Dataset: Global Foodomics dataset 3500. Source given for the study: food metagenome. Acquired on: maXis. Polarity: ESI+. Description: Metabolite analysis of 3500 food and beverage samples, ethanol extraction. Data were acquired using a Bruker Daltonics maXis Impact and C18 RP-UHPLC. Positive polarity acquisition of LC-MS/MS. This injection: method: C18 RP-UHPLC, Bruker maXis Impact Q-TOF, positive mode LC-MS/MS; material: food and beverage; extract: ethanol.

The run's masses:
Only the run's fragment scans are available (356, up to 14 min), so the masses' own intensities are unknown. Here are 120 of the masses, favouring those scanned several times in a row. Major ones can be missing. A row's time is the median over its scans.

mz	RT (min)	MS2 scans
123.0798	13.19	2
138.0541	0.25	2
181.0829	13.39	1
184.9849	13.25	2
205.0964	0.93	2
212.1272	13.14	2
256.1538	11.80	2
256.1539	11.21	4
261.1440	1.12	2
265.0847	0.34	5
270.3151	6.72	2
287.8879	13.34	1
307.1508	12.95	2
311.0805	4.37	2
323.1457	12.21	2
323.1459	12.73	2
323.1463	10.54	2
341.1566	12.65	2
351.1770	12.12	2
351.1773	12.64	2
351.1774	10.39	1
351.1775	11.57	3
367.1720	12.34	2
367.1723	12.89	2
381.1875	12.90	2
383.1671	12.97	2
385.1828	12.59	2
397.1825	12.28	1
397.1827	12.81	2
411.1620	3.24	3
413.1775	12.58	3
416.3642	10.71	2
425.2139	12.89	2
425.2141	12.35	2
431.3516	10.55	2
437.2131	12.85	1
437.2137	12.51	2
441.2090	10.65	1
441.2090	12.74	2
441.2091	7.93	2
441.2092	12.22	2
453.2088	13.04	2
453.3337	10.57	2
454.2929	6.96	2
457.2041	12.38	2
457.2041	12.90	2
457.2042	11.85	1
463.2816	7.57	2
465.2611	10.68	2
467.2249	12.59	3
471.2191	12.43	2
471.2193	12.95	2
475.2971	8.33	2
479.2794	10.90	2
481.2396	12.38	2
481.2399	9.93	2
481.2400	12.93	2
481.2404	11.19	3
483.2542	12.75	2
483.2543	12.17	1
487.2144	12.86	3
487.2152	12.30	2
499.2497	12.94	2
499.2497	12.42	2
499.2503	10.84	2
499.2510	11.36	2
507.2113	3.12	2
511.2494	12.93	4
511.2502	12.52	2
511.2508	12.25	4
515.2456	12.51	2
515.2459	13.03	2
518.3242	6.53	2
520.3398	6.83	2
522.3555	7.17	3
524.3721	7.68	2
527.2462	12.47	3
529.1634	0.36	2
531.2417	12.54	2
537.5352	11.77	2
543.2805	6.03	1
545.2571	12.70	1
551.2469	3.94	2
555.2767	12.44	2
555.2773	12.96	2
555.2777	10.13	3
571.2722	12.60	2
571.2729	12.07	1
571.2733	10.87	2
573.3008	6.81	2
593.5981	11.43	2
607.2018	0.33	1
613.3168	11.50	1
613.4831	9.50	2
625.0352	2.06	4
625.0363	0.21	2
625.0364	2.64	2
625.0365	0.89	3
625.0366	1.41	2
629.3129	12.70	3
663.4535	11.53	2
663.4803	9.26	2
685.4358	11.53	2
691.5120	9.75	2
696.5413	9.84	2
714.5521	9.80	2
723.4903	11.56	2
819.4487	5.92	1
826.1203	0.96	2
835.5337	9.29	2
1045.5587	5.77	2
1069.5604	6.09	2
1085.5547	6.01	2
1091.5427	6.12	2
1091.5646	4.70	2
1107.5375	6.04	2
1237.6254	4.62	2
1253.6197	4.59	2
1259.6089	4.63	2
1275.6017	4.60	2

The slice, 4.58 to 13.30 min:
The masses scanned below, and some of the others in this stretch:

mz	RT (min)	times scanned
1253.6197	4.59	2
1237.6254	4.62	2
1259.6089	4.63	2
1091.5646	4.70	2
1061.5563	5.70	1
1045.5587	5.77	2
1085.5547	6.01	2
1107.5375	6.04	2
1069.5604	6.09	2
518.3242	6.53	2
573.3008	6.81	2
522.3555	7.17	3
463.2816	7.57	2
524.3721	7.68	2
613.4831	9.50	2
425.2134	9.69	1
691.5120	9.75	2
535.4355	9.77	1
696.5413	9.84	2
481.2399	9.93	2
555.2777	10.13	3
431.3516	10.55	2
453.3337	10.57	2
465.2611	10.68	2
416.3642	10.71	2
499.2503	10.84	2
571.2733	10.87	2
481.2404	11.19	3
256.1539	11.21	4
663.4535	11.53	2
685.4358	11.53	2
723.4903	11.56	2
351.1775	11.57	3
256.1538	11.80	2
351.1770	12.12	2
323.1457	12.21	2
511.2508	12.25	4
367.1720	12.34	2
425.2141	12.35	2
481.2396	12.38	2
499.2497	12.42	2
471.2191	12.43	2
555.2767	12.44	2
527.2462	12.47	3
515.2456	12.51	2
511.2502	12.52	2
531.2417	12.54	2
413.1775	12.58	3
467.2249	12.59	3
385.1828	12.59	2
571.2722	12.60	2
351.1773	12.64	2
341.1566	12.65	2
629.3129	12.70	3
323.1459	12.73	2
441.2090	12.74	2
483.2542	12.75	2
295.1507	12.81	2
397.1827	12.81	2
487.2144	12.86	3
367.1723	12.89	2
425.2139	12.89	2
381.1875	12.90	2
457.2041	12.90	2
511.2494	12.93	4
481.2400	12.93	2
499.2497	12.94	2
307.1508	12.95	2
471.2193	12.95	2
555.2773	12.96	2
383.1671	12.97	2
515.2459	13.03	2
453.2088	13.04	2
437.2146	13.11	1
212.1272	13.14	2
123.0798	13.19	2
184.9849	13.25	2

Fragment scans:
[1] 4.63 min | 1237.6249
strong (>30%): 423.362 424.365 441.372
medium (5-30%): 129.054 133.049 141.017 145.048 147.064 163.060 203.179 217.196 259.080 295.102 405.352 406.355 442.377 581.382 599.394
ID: Ion C59H97O27+, likely [M+H]+ of C59H96O27; structure open. Estimated probability 0.96.
Possible structures for C59H96O27 [M+H]+ (probability): CC1OC(OC2C(OC3C(C(=O)O)OC(OC4CCC5(C)C(CCC6(C)C5CCC57OCC8(CCC(C)(C)CC85)C(O)CC67C)C4(C)C)C(OC4OC(CO)C(OC5OC(CO)C(O)C5O)C(O)C4O)C3O)OC(CO)C(O)C2O)C(O)C(O)C1O: 7% | CC1OC(OC2C(OC3C(O)C(C(=O)O)OC(OC4CCC5(C)C(CCC6(C)C5CCC57OCC8(CCC(C)(C)CC85)C(O)CC67C)C4(C)C)C3OC3OC(CO)C(OC4OCC(O)C(O)C4O)C(O)C3O)OC(CO)C(O)C2O)C(O)C(O)C1O: 6% | CC1OC(OC2C(OC3C(OC4CCC5(C)C(CCC6(C)C5CC=C5C7CC(C)(C)CC(OC8OCC(O)C(O)C8OC8OC(CO)C(O)C(O)C8O)C7(C)CCC56C)C4(C)CO)OC(C(=O)O)C(O)C3O)OC(CO)C(O)C2O)C(O)C(O)C1O: 4% | none of these: 83%
Peak assignments: m/z 129.054 C6H9O3+ | m/z 133.049 C5H9O4+ | m/z 141.017 C6H5O4+ | m/z 145.048 C6H9O4+ | m/z 147.064 C6H11O4+ | m/z 163.060 C6H11O5+ | m/z 203.179 C15H23+ | m/z 259.080 C11H15O7+ | m/z 295.102 C11H19O9+ | m/z 405.352 C30H45+ | m/z 423.362 C30H47O+ | m/z 441.372 C30H49O2+

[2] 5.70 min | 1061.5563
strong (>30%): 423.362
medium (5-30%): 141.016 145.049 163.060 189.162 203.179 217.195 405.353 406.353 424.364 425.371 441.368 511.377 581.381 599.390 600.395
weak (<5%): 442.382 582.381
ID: Ion C52H85O22+, likely [M+H]+ of C52H84O22; structure open. Estimated probability 0.83.
Peak assignments: m/z 141.016 C6H5O4+ | m/z 145.049 C6H9O4+ | m/z 163.060 C6H11O5+ | m/z 189.162 C14H21+ | m/z 203.179 C15H23+ | m/z 217.195 C16H25+ | m/z 405.353 C23H49O5+ | m/z 423.362 C30H47O+ | m/z 441.368 C30H49O2+ | m/z 511.377 C33H51O4+ | m/z 599.390 C36H55O7+

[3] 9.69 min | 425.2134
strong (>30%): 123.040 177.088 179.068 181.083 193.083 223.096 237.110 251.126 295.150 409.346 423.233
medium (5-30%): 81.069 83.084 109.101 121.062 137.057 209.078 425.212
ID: Ion C20H34NaO8+, likely [M+Na]+ of C20H34O8; structure open. Estimated probability 0.84.
Peak assignments: m/z 81.069 C6H9+ | m/z 83.084 C6H11+ | m/z 109.101 C8H13+ | m/z 121.062 C6H10NaO+ | m/z 177.088 C9H14NaO2+ | m/z 251.126 C14H19O4+ | m/z 295.150 C14H24NaO5+ | m/z 425.212 C20H34NaO8+ precursor

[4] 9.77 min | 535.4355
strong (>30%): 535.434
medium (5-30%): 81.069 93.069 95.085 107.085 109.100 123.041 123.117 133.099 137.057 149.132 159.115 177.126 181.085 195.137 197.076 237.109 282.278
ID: By mass alone: 149.132 C11H17+, 123.117 C9H15+, 109.100 C8H13+, 107.085 C8H11+, 95.085 C7H11+, 93.069 C7H9+, 81.069 C6H9+.

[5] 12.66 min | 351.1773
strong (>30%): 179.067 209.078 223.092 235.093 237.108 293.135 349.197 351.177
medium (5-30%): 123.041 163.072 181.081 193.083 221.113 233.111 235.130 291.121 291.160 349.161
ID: Ion C17H28NaO6+, likely [M+Na]+ of C17H28O6; structure open. Estimated probability 0.82.
Peak assignments: m/z 163.072 C8H12NaO2+ | m/z 221.113 C11H18NaO3+ | m/z 235.093 C11H16NaO4+ | m/z 291.121 C14H20NaO5+ loss of C3H8O | m/z 351.177 C17H28NaO6+ precursor

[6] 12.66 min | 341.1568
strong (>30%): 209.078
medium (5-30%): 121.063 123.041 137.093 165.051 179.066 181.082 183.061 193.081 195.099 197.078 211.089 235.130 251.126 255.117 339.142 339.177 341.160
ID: Ion formula probably C15H26NaO7+. This ion alone may not settle the call. Estimated probability 0.85.
Peak assignments: m/z 121.063 C6H10NaO+ | m/z 137.093 C7H14NaO+ | m/z 165.051 C7H10NaO3+ | m/z 183.061 C7H12NaO4+ | m/z 251.126 C14H19O4+

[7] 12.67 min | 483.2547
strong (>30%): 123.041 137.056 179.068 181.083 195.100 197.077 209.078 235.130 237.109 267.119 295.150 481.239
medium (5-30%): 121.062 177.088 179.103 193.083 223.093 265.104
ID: No confident match or formula.

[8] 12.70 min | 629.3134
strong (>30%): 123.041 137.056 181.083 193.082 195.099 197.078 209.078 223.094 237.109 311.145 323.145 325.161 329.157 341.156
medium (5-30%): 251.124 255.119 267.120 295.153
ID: Ranked ion formulas (unconfirmed): C29H50NaO13+, score 0.14.

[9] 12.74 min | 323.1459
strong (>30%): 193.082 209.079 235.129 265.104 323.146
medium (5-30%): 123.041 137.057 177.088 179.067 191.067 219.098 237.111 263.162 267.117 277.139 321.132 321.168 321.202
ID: Ion C15H24NaO6+, likely [M+Na]+ of C15H24O6; structure open. Estimated probability 0.85.
Peak assignments: m/z 177.088 C9H14NaO2+ | m/z 191.067 C9H12NaO3+ | m/z 219.098 C11H16NaO3+ | m/z 277.139 C14H22NaO4+ loss of CH2O2 | m/z 323.146 C15H24NaO6+ precursor

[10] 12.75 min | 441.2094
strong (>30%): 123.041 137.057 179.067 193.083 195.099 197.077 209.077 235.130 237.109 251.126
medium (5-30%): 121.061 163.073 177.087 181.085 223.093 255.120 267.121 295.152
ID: Ranked ion formulas (unconfirmed): C20H34NaO9+, score 0.18. Losses from the precursor: C6H10O4 to 295.152.

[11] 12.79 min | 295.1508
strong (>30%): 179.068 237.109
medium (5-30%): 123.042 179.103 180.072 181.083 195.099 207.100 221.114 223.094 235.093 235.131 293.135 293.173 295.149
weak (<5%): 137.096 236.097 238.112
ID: Ion formula probably C14H24NaO5+. Estimated probability 0.80.
Possible structures for C14H24O5 [M+Na]+ (probability): 1,2-bis[(4S)-2,2-dimethyl-1,3-dioxolan-4-yl]but-3-en-2-ol, C=CC(O)(CC1COC(C)(C)O1)C1COC(C)(C)O1: 16% | none of these: 84%
Peak assignments: m/z 137.096 C9H13O+ | m/z 179.103 C9H16NaO2+ | m/z 207.100 C12H15O3+ | m/z 221.114 C11H18NaO3+ loss of C3H6O2 | m/z 235.093 C11H16NaO4+ loss of C3H8O | m/z 295.149 C14H24NaO5+ precursor

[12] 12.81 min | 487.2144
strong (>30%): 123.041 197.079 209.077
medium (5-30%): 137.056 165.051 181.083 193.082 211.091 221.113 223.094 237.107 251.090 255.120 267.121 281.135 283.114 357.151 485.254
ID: Ranked ion formulas (unconfirmed): C21H36NaO11+, score 0.23.

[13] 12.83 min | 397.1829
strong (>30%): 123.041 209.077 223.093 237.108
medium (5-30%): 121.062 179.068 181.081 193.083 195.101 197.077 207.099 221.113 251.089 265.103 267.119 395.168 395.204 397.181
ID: Ion C18H30NaO8+, likely [M+Na]+ of C18H30O8; structure open. This scan alone may not settle the call. Estimated probability 0.84.
Peak assignments: m/z 121.062 C6H10NaO+ | m/z 221.113 C11H18NaO3+ | m/z 251.089 C11H16NaO5+ | m/z 265.103 C12H18NaO5+ | m/z 397.181 C18H30NaO8+ precursor

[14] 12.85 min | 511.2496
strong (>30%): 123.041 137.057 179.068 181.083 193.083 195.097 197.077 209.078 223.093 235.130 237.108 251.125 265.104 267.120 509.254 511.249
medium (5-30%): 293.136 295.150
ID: Ion formula probably C22H35N6O8+. This spectrum alone may not be enough to confirm it. Estimated probability 0.68.
Possible structures for C22H34N6O8 [M+H]+ (probability): CC(NC(=O)C1CCCN1C(=O)CNC(=O)C1CC(O)CN1C(=O)C1CCCN1C(=O)CN)C(=O)O: 45% | none of these: 55%
Peak assignments: m/z 265.104 C10H13N6O3+ | m/z 293.136 C16H21O5+ | m/z 511.249 C22H35N6O8+ precursor

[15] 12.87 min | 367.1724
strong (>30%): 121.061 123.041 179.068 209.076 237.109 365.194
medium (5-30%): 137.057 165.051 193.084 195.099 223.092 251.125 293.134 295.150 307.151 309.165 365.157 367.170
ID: Ion formula probably C17H28NaO7+. This ion alone may not settle the call. Estimated probability 0.60.
Peak assignments: m/z 121.061 C6H10NaO+ | m/z 165.051 C7H10NaO3+ | m/z 293.134 C14H22NaO5+ loss of C3H6O2 | m/z 295.150 C14H24NaO5+ loss of C3H4O2 | m/z 309.165 C15H26NaO5+ loss of C2H2O2 | m/z 367.170 C17H28NaO7+ precursor

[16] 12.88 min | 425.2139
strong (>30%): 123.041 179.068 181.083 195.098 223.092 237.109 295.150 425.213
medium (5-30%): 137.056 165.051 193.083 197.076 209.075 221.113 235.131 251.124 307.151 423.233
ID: Ion C20H34NaO8+, likely [M+Na]+ of C20H34O8; structure open. Estimated probability 0.89.
Peak assignments: m/z 165.051 C7H10NaO3+ | m/z 221.113 C11H18NaO3+ | m/z 251.124 C12H20NaO4+ | m/z 295.150 C14H24NaO5+ | m/z 425.213 C20H34NaO8+ precursor

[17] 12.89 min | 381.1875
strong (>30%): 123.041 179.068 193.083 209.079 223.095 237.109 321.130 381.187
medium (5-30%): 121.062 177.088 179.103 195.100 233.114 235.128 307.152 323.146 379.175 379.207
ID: Ion C18H30NaO7+, likely [M+Na]+ of C18H30O7; structure open. This scan alone may not settle the call. Estimated probability 0.90.
Peak assignments: m/z 121.062 C6H10NaO+ | m/z 177.088 C9H14NaO2+ | m/z 179.103 C9H16NaO2+ | m/z 233.114 C12H18NaO3+ | m/z 307.152 C17H23O5+ | m/z 321.130 C15H22NaO6+ loss of C3H8O | m/z 381.187 C18H30NaO7+ precursor

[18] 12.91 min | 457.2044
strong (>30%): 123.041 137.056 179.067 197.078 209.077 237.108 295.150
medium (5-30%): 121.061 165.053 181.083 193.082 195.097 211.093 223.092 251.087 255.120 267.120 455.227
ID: Ion C20H34NaO10+, likely [M+Na]+ of C20H34O10; structure open. Estimated probability 0.83.
Peak assignments: m/z 121.061 C6H10NaO+ | m/z 165.053 C9H9O3+ | m/z 211.093 C9H16NaO4+ | m/z 251.087 C11H16NaO5+ | m/z 295.150 C14H24NaO5+

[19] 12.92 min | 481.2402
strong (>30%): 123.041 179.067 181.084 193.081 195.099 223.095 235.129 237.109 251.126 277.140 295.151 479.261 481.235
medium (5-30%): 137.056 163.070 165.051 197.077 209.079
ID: Ion C23H38NaO9+, likely [M+Na]+ of C23H38O9; structure open. This scan alone may not settle the call. Estimated probability 0.75.
Peak assignments: m/z 165.051 C7H10NaO3+ | m/z 251.126 C14H19O4+ | m/z 481.235 C23H38NaO9+ precursor

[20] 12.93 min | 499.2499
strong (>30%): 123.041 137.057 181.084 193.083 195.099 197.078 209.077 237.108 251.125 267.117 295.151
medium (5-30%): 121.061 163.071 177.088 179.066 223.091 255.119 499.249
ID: Ion formula probably C23H40NaO10+. This ion alone may not settle the call. Estimated probability 0.59.
Peak assignments: m/z 121.061 C6H10NaO+ | m/z 163.071 C8H12NaO2+ | m/z 177.088 C9H14NaO2+ | m/z 255.119 C11H20NaO5+

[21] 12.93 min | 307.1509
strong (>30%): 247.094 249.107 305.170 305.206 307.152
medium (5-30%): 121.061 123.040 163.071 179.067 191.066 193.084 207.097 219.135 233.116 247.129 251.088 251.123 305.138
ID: Ion formula probably C15H24NaO5+. Estimated probability 0.76.
Peak assignments: m/z 121.061 C6H10NaO+ | m/z 163.071 C8H12NaO2+ | m/z 191.066 C9H12NaO3+ | m/z 207.097 C10H16NaO3+ | m/z 219.135 C12H20NaO2+ loss of C3H4O3 | m/z 233.116 C14H17O3+ | m/z 247.129 C13H20NaO3+ loss of C2H4O2 | m/z 249.107 C12H18NaO4+ loss of C3H6O | m/z 251.088 C11H16NaO5+ loss of C4H8 | m/z 251.123 C12H20NaO4+ loss of C3H4O | m/z 307.152 C15H24NaO5+ precursor

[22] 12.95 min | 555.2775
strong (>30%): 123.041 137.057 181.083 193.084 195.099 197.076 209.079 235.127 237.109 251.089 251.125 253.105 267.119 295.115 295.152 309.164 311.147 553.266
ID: Ranked ion formulas (unconfirmed): C26H44NaO11+, score 0.17.

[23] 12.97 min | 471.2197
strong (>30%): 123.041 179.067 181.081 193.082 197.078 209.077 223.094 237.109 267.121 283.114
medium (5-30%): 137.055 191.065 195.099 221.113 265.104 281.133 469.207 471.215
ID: Ion formula probably C21H36NaO10+. This ion alone may not settle the call. Estimated probability 0.69.
Peak assignments: m/z 221.113 C11H18NaO3+ | m/z 265.104 C12H18NaO5+ | m/z 281.133 C13H22NaO5+ | m/z 283.114 C12H20NaO6+ | m/z 471.215 C21H36NaO10+ precursor

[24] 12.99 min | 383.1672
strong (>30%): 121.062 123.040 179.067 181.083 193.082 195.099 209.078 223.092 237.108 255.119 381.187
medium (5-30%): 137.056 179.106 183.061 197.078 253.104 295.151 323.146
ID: Ion C17H28NaO8+, likely [M+Na]+ of C17H28O8; structure open. Estimated probability 0.88.
Peak assignments: m/z 121.062 C6H10NaO+ | m/z 179.106 C11H15O2+ | m/z 183.061 C7H12NaO4+ | m/z 253.104 C11H18NaO5+ | m/z 323.146 C15H24NaO6+ loss of C2H4O2

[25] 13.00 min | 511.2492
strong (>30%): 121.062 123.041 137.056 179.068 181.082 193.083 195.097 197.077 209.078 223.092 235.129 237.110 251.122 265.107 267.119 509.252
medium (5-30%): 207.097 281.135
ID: Ion formula probably C22H35N6O8+. This spectrum alone may not be enough to confirm it. Estimated probability 0.59.
Peak assignments: m/z 121.062 C6H7N3+•

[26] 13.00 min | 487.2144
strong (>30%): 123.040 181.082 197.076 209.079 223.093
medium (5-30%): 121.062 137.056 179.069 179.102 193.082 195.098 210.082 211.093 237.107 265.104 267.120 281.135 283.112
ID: Ranked ion formulas (unconfirmed): C21H36NaO11+, score 0.12.

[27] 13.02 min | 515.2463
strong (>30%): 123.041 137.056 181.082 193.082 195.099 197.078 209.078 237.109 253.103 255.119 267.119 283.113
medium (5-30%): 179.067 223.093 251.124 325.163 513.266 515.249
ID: Ion formula probably C21H35N6O9+. This spectrum alone may not be enough to confirm it. Estimated probability 0.71.
Peak assignments: m/z 251.124 C10H15N6O2+ | m/z 255.119 C9H15N6O3+ | m/z 515.249 C21H35N6O9+ precursor

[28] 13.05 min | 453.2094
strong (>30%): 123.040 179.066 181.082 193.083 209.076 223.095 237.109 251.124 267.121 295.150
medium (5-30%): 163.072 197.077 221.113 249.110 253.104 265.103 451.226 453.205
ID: Ion C21H34NaO9+, likely [M+Na]+ of C21H34O9; structure open. Estimated probability 0.76.
Peak assignments: m/z 163.072 C8H12NaO2+ | m/z 221.113 C11H18NaO3+ | m/z 249.110 C14H17O4+ | m/z 251.124 C12H20NaO4+ | m/z 265.103 C12H18NaO5+ | m/z 453.205 C21H34NaO9+ precursor

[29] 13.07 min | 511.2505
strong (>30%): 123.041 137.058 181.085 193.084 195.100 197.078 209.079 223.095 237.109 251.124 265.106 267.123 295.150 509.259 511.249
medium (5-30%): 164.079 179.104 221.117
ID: Ion formula probably C22H35N6O8+. This spectrum alone may not be enough to confirm it. Estimated probability 0.65.
Possible structures for C22H34N6O8 [M+H]+ (probability): CC(NC(=O)C1CCCN1C(=O)CNC(=O)C1CC(O)CN1C(=O)C1CCCN1C(=O)CN)C(=O)O: 39% | none of these: 61%
Peak assignments: m/z 179.104 C9H13N3O+• | m/z 221.117 C13H17O3+ | m/z 251.124 C10H15N6O2+ | m/z 511.249 C22H35N6O8+ precursor

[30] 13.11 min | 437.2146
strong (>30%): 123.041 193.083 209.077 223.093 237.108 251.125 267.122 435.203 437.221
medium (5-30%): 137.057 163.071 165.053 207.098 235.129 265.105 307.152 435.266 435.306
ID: Ion C21H34NaO8+, likely [M+Na]+ of C21H34O8; structure open. This scan alone may not settle the call. Estimated probability 0.80.
Peak assignments: m/z 163.071 C8H12NaO2+ | m/z 165.053 C9H9O3+ | m/z 207.098 C10H16NaO3+ | m/z 265.105 C14H17O5+

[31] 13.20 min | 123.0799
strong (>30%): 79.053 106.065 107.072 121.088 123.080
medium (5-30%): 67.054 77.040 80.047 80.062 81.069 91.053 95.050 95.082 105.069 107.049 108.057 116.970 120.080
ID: Losses from the precursor: H2O to 105.069, C2H2O to 81.069. By mass alone: 107.049 C7H7O+, 105.069 C8H9+, 95.050 C6H7O+, 79.053 C6H7+, 67.054 C5H7+.

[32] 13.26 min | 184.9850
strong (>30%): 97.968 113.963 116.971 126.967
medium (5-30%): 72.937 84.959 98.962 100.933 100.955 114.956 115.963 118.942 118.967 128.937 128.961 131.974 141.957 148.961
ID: Likely inorganic or metal-containing ion. Estimated probability 0.80.

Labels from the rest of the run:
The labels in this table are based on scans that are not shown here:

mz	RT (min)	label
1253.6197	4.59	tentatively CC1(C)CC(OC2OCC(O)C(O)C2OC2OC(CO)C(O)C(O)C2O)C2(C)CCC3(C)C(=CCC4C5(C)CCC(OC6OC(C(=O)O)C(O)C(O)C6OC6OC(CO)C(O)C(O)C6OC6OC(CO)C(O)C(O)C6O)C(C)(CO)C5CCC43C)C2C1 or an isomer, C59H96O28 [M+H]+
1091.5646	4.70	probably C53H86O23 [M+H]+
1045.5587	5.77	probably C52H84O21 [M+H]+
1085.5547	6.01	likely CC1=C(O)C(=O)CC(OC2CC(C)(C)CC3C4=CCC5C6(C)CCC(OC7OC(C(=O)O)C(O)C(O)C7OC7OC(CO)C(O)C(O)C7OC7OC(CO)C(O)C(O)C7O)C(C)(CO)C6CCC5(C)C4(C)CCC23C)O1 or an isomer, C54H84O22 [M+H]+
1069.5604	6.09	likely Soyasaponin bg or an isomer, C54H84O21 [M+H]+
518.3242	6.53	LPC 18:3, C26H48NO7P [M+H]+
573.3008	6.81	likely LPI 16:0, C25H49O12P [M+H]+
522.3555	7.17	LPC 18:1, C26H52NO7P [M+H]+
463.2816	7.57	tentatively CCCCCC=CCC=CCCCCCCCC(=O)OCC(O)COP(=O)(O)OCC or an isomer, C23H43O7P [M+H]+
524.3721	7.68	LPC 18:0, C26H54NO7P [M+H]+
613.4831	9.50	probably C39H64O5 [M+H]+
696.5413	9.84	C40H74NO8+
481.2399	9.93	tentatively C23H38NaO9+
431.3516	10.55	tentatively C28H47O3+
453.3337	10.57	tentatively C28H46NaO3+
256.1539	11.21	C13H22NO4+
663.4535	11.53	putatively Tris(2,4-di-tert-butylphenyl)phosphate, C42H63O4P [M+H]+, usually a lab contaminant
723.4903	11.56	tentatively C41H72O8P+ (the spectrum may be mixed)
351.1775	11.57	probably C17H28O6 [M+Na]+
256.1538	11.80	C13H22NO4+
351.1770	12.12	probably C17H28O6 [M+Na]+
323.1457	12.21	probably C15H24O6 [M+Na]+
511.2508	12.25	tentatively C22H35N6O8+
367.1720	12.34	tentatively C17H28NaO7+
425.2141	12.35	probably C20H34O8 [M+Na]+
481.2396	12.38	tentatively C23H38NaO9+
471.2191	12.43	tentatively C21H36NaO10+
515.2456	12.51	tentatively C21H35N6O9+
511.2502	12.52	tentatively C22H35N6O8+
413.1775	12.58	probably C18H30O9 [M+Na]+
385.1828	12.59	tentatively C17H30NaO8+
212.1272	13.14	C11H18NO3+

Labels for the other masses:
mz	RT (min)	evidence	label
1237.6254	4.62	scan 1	probably C59H96O27 [M+H]+
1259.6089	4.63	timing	probably [M+Na]+ of the molecule that gives 1237.6254 (C59H96O27)
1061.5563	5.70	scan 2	probably C52H84O22 [M+H]+
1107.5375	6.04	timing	probably [M+Na]+ of the molecule that gives 1085.5547 (C54H84O22)
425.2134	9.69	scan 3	probably C20H34O8 [M+Na]+
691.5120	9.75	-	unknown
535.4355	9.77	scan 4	unknown
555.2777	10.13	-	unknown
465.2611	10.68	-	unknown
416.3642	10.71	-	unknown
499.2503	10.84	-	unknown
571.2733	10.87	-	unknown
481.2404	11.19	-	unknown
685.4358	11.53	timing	probably [M+Na]+ of the molecule that gives 663.4535 (putatively Tris(2,4-di-tert-butylphenyl)phosphate), usually a lab contaminant
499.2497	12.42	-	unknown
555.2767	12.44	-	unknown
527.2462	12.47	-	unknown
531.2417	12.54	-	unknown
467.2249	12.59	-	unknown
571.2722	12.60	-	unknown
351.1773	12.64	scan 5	probably C17H28O6 [M+Na]+
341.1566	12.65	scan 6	tentatively C15H26NaO7+
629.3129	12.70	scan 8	unknown
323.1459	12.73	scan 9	probably C15H24O6 [M+Na]+
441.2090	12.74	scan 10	unknown
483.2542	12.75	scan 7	unknown
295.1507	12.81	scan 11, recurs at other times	tentatively C14H24NaO5+ (perhaps background, or a peak's tail)
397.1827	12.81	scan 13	probably C18H30O8 [M+Na]+
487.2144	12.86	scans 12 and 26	unknown
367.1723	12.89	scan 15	tentatively C17H28NaO7+
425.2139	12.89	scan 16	probably C20H34O8 [M+Na]+
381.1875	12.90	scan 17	probably C18H30O7 [M+Na]+
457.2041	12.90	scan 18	probably C20H34O10 [M+Na]+
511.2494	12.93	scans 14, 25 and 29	tentatively C22H35N6O8+
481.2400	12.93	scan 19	probably C23H38O9 [M+Na]+
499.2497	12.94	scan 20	tentatively C23H40NaO10+
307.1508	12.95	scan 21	tentatively C15H24NaO5+
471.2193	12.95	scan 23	tentatively C21H36NaO10+
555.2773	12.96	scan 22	unknown
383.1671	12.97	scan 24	probably C17H28O8 [M+Na]+
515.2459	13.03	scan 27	tentatively C21H35N6O9+
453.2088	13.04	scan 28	probably C21H34O9 [M+Na]+
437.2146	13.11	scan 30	probably C21H34O8 [M+Na]+
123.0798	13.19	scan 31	unknown
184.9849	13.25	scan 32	probably an inorganic or metal-containing ion

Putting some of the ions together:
- At 4.62 min, 2 masses probably come from one molecule, C59H96O27: 1237.6254 [M+H]+ and 1259.6089 [M+Na]+.
- At 6.01 min, 2 masses probably come from one molecule, likely CC1=C(O)C(=O)CC(OC2CC(C)(C)CC3C4=CCC5C6(C)CCC(OC7OC(C(=O)O)C(O)C(O)C7OC7OC(CO)C(O)C(O)C7OC7OC(CO)C(O)C(O)C7O)C(C)(CO)C6CCC5(C)C4(C)CCC23C)O1 or an isomer (C54H84O22): 1085.5547 [M+H]+ and 1107.5375 [M+Na]+.
- At 11.53 min, 2 masses probably come from one molecule, putatively Tris(2,4-di-tert-butylphenyl)phosphate (C42H63O4P), usually a lab contaminant: 663.4535 [M+H]+ and 685.4358 [M+Na]+.